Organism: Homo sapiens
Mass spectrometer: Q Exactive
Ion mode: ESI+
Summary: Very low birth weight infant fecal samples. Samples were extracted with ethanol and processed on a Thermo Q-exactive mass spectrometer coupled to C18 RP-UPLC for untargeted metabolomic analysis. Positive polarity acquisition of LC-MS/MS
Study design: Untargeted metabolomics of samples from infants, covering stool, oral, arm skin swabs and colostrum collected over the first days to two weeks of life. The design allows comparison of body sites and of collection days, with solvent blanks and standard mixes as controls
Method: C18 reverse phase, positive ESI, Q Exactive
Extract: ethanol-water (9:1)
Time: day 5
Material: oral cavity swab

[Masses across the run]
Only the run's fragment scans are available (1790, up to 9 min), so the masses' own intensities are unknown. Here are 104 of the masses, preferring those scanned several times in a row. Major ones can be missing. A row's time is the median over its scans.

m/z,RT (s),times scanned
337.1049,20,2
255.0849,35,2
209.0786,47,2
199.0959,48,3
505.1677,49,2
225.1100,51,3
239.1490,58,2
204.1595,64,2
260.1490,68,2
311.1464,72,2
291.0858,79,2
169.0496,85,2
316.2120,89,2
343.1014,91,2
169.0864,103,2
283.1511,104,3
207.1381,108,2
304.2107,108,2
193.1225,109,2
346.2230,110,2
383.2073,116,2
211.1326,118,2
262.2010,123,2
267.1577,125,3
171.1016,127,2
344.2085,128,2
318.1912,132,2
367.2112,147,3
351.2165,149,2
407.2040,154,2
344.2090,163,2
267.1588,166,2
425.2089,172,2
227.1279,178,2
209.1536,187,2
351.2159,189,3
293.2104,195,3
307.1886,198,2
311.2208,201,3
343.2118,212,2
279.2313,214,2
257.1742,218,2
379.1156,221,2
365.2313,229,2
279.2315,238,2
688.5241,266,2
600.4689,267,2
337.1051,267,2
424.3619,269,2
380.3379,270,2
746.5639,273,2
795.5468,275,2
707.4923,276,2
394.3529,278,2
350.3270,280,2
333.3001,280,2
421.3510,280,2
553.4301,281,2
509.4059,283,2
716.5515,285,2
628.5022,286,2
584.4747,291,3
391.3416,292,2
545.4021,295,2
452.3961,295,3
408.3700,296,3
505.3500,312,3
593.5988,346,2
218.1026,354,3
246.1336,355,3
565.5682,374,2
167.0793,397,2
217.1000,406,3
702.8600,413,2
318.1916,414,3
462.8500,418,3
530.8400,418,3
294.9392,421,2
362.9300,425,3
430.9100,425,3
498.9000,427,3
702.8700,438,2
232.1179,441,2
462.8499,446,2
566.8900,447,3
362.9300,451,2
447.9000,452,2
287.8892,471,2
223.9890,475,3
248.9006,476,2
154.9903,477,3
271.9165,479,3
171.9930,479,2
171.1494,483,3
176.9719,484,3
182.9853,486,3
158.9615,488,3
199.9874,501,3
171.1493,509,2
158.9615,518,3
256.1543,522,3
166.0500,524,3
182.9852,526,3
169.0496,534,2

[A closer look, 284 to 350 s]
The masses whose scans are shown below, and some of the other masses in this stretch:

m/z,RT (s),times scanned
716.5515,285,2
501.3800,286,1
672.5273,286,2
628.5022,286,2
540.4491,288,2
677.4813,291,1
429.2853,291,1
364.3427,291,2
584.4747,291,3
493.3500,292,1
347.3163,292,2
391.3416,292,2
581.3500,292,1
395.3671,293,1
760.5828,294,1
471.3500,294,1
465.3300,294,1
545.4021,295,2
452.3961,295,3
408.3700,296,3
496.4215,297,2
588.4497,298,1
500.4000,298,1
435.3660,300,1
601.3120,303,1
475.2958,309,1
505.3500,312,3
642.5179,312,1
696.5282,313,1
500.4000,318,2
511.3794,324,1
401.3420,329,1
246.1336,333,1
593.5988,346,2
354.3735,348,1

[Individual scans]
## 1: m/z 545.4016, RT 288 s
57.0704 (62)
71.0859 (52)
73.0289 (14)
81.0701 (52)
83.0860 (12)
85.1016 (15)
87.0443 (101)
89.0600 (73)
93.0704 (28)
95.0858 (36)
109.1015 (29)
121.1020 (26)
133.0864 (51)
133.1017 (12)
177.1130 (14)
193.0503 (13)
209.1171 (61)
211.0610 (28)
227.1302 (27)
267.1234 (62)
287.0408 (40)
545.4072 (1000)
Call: Low-mass fragments fit 133.1017 C10H13+, 133.0864 C6H13O3+, 121.1020 C9H13+, 109.1015 C8H13+, 95.0858 C7H11+, 93.0704 C7H9+, 89.0600 C4H9O2+, 87.0443 C4H7O2+, 85.1016 C6H13+, 83.0860 C6H11+, 81.0701 C6H9+, 73.0289 C3H5O2+, 71.0859 C5H11+, 57.0704 C4H9+.

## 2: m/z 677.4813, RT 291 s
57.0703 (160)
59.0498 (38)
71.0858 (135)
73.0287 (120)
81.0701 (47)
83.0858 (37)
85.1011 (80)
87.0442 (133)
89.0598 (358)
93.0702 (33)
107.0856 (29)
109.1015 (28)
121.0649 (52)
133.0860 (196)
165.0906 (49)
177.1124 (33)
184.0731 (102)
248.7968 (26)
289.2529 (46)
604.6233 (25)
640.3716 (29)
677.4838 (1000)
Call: Low-mass fragments fit 121.0649 C8H9O+, 109.1015 C8H13+, 107.0856 C8H11+, 93.0702 C7H9+, 89.0598 C4H9O2+, 87.0442 C4H7O2+, 85.1011 C6H13+, 83.0858 C6H11+, 81.0701 C6H9+, 73.0287 C3H5O2+, 71.0858 C5H11+, 59.0498 C3H7O+, 57.0703 C4H9+. Candidate ion formulas, none certain: C36H69O11+, score 0.27.

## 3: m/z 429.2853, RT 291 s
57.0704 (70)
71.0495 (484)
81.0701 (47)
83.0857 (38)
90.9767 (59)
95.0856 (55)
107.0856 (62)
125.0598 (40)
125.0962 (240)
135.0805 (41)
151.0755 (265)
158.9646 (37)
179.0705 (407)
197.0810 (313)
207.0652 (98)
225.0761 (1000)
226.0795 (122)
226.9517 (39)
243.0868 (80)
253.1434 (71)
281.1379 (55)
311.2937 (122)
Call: Ion C23H41O7+, likely [M+H]+ of C23H40O7; structure open.
Annotated peaks:
  311.2937 C20H39O2+
  253.1434 C14H21O4+
  243.0868 C11H15O6+
  225.0761 C11H13O5+
  207.0652 C11H11O4+
  197.0810 C10H13O4+
  179.0705 C10H11O3+
  151.0755 C9H11O2+
  135.0805 C9H11O+
  125.0962 C8H13O+
  107.0856 C8H11+
  95.0856 C7H11+
  81.0701 C6H9+
  71.0495 C4H7O+
  57.0704 C4H9+

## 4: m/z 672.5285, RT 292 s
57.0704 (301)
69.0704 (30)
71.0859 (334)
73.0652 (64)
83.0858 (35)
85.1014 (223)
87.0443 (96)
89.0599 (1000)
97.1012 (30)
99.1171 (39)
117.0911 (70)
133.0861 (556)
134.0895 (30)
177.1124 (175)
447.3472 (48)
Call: Tentatively CCCCCCCCCCCCCCOCCOCCOCCOCCOCCOCCOCCOCCOCCOCCO or a related isomer (C34H70O11, [M+NH4]+). Likely class: Organooxygen compounds.
Annotated peaks:
  177.1124 C8H17O4+
  133.0861 C6H13O3+
  117.0911 C6H13O2+
  89.0599 C4H9O2+
  87.0443 C4H7O2+
  85.1014 C6H13+
  73.0652 C4H9O+
  71.0859 C5H11+
  57.0704 C4H9+

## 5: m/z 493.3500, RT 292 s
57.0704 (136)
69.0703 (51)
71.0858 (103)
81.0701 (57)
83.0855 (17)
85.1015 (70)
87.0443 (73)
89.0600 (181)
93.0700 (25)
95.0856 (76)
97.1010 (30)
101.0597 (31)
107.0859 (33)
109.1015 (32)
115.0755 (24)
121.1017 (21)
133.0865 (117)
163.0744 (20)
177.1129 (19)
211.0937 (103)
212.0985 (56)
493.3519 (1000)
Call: Low-mass fragments fit 133.0865 C6H13O3+, 121.1017 C9H13+, 115.0755 C6H11O2+, 109.1015 C8H13+, 107.0859 C8H11+, 97.1010 C7H13+, 95.0856 C7H11+, 93.0700 C7H9+, 89.0600 C4H9O2+, 87.0443 C4H7O2+, 85.1015 C6H13+, 83.0855 C6H11+, 81.0701 C6H9+, 71.0858 C5H11+, 69.0703 C5H9+, 57.0704 C4H9+.

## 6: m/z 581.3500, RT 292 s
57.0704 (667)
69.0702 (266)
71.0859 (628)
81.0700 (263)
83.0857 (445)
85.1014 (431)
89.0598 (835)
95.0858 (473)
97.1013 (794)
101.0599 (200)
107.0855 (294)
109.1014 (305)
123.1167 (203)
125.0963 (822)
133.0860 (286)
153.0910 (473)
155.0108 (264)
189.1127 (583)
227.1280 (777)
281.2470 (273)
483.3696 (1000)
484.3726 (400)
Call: Low-mass fragments fit 125.0963 C8H13O+, 123.1167 C9H15+, 109.1014 C8H13+, 107.0855 C8H11+, 101.0599 C5H9O2+, 97.1013 C7H13+, 95.0858 C7H11+, 89.0598 C4H9O2+, 85.1014 C6H13+, 83.0857 C6H11+, 81.0700 C6H9+, 71.0859 C5H11+, 69.0702 C5H9+, 57.0704 C4H9+. Candidate ion formulas, none certain: C32H53O7S+, score 0.37.

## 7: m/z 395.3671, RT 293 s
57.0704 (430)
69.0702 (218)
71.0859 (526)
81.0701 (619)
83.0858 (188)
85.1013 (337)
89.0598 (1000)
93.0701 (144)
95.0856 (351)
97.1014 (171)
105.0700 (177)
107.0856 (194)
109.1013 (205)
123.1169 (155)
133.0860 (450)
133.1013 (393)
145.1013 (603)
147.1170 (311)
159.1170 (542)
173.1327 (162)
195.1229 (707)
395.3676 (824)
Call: Ion formula probably C29H47+.
Annotated peaks:
  395.3676 C29H47+ (precursor)
  173.1327 C13H17+
  159.1170 C12H15+
  147.1170 C11H15+
  145.1013 C11H13+
  133.1013 C10H13+
  123.1169 C9H15+
  109.1013 C8H13+
  107.0856 C8H11+
  105.0700 C8H9+
  97.1014 C7H13+
  95.0856 C7H11+
  93.0701 C7H9+
  85.1013 C6H13+
  83.0858 C6H11+
  81.0701 C6H9+
  71.0859 C5H11+
  69.0702 C5H9+
  57.0704 C4H9+

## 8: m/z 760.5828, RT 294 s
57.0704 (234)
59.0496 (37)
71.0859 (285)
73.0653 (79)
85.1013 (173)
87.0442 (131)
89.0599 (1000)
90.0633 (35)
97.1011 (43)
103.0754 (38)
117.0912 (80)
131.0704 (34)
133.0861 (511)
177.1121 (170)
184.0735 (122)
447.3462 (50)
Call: Tentatively CCCCCCCCCCCCCCOCCOCCOCCOCCOCCOCCOCCOCCOCCOCCOCCOCCO or a related isomer (C38H78O13, [M+NH4]+). Likely class: Organooxygen compounds.
Annotated peaks:
  177.1121 C8H17O4+
  133.0861 C6H13O3+
  117.0912 C6H13O2+
  97.1011 C7H13+
  89.0599 C4H9O2+
  87.0442 C4H7O2+
  85.1013 C6H13+
  73.0653 C4H9O+
  71.0859 C5H11+
  57.0704 C4H9+

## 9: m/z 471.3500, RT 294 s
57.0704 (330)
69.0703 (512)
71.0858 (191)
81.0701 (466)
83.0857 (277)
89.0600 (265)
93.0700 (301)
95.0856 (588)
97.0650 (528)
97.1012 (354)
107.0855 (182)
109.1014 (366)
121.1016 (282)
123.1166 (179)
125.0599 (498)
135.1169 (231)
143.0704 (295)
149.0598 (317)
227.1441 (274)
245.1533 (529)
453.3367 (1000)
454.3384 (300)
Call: Low-mass fragments fit 135.1169 C10H15+, 125.0599 C7H9O2+, 123.1166 C9H15+, 121.1016 C9H13+, 109.1014 C8H13+, 107.0855 C8H11+, 97.1012 C7H13+, 97.0650 C6H9O+, 95.0856 C7H11+, 93.0700 C7H9+, 89.0600 C4H9O2+, 83.0857 C6H11+, 81.0701 C6H9+, 71.0858 C5H11+, 69.0703 C5H9+, 57.0704 C4H9+.

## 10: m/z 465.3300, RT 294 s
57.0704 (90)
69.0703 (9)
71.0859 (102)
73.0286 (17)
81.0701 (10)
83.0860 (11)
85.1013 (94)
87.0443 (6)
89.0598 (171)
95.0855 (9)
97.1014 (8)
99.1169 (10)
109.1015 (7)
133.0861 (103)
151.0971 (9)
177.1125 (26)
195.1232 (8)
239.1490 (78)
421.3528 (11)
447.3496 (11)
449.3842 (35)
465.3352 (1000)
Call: Low-mass fragments fit 133.0861 C6H13O3+, 99.1169 C7H15+, 95.0855 C7H11+, 89.0598 C4H9O2+, 85.1013 C6H13+, 83.0860 C6H11+, 81.0701 C6H9+, 73.0286 C3H5O2+, 71.0859 C5H11+, 69.0703 C5H9+, 57.0704 C4H9+.

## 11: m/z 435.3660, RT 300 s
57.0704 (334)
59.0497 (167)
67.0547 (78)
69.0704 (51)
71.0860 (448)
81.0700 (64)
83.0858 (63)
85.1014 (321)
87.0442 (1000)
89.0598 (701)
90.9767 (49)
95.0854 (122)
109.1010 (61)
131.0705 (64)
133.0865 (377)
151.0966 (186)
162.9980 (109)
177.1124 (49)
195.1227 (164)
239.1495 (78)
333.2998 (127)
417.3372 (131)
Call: Ion C24H51O6+, likely [M+H]+ of C24H50O6; structure open. Likely class: Organooxygen compounds.
Annotated peaks:
  333.2998 C19H41O4+
  239.1495 C10H23O6+
  195.1227 C8H19O5+
  151.0966 C6H15O4+
  131.0705 C6H11O3+
  109.1010 C8H13+
  95.0854 C7H11+
  87.0442 C4H7O2+
  85.1014 C6H13+
  83.0858 C6H11+
  81.0700 C6H9+
  71.0860 C5H11+
  69.0704 C5H9+
  67.0547 C5H7+
  59.0497 C3H7O+
  57.0704 C4H9+
Structure candidates for C24H50O6 [M+H]+, most likely first:
  CCCCCCCCCCCCCCOCCOCCOCCOCCOCCO, p=53%
  not listed, p=47%

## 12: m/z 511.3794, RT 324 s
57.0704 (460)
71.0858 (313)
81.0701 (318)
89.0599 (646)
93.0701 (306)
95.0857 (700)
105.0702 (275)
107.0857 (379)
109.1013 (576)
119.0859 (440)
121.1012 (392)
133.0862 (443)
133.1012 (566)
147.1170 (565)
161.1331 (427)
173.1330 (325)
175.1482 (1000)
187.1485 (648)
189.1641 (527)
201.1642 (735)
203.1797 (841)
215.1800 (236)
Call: Level 3: related to the [M+H-H2O]+ ion of 3-O-acetyl-11-hydroxy-beta-boswellic acid, CC(=O)OC1CCC2(C)C(CCC3(C)C2C(O)C=C2C4C(C)C(C)CCC4(C)CCC23C)C1(C)C(=O)O, with +CH2 (+14.0157 Da). That gives C33H51O4+. The link is tentative.
Annotated peaks:
  215.1800 C16H23+
  203.1797 C15H23+
  201.1642 C15H21+
  189.1641 C14H21+
  187.1485 C14H19+
  175.1482 C13H19+
  173.1330 C13H17+
  161.1331 C12H17+
  147.1170 C11H15+
  133.1012 C10H13+
  121.1012 C9H13+
  119.0859 C9H11+
  109.1013 C8H13+
  107.0857 C8H11+
  105.0702 C8H9+
  95.0857 C7H11+
  93.0701 C7H9+
  81.0701 C6H9+

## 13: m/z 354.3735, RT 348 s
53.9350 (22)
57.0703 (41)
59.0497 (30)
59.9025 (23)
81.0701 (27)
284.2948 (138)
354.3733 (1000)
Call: The ion is C23H48NO+.
Annotated peaks:
  354.3733 C23H48NO+ (precursor)
  284.2948 C18H38NO+ (loss of C5H10)
  81.0701 C6H9+
  59.0497 C3H7O+
  57.0703 C4H9+
Structure candidates for C23H47NO [M+H]+, most likely first:
  N-pentan-3-yloctadecanamide, CCCCCCCCCCCCCCCCCC(=O)NC(CC)CC, p=11%
  not listed, p=89%

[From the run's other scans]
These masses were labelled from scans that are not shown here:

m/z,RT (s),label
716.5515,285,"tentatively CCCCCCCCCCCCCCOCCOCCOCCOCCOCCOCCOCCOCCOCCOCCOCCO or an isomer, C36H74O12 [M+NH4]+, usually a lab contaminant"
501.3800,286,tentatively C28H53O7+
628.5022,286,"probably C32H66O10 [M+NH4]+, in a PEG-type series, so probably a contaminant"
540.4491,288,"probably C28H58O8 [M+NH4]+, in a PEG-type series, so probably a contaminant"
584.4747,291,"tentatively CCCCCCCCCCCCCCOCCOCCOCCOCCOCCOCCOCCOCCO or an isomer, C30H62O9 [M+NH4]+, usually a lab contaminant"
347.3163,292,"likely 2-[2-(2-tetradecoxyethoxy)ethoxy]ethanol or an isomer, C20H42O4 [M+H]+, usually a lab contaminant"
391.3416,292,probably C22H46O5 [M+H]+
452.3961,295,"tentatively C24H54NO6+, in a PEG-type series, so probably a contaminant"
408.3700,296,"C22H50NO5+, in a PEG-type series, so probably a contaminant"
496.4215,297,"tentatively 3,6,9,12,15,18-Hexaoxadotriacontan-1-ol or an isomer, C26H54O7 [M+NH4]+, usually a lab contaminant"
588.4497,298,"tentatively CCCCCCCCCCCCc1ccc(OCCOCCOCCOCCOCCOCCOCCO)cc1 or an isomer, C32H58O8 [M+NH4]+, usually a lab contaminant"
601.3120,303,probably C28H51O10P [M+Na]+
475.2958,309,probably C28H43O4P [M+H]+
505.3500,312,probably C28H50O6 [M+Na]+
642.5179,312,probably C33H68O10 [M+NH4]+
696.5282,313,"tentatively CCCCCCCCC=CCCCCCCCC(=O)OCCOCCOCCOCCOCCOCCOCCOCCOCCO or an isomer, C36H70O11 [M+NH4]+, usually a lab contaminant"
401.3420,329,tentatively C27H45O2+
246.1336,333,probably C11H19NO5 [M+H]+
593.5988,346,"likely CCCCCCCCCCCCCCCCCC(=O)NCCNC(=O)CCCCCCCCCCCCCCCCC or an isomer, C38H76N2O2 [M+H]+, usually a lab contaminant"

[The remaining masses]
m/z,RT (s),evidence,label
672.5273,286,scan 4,"tentatively CCCCCCCCCCCCCCOCCOCCOCCOCCOCCOCCOCCOCCOCCOCCO or an isomer, C34H70O11 [M+NH4]+, usually a lab contaminant"
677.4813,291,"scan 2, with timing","probably [M+Na]+ of the molecule that gives 672.5273 (C34H70O11), usually a lab contaminant"
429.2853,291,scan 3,probably C23H40O7 [M+H]+
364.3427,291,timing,"probably [M+NH4]+ of the molecule that gives 347.3163 (likely 2-[2-(2-tetradecoxyethoxy)ethoxy]ethanol or an isomer), usually a lab contaminant"
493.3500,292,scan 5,unknown
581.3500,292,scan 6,unknown
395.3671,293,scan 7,tentatively C29H47+
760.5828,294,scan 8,"tentatively CCCCCCCCCCCCCCOCCOCCOCCOCCOCCOCCOCCOCCOCCOCCOCCOCCO or an isomer, C38H78O13 [M+NH4]+, usually a lab contaminant"
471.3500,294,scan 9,unknown
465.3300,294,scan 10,unknown
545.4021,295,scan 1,unknown
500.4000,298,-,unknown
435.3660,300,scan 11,probably C24H50O6 [M+H]+
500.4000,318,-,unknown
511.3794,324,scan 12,C33H51O4+
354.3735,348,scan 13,C23H48NO+

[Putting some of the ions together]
- At 286 s, 2 masses probably come from one molecule, tentatively CCCCCCCCCCCCCCOCCOCCOCCOCCOCCOCCOCCOCCOCCOCCO or an isomer (C34H70O11), usually a lab contaminant: 672.5273 [M+NH4]+ and 677.4813 [M+Na]+.
- At 292 s, 2 masses probably come from one molecule, likely 2-[2-(2-tetradecoxyethoxy)ethoxy]ethanol or an isomer (C20H42O4), usually a lab contaminant: 347.3163 [M+H]+ and 364.3427 [M+NH4]+.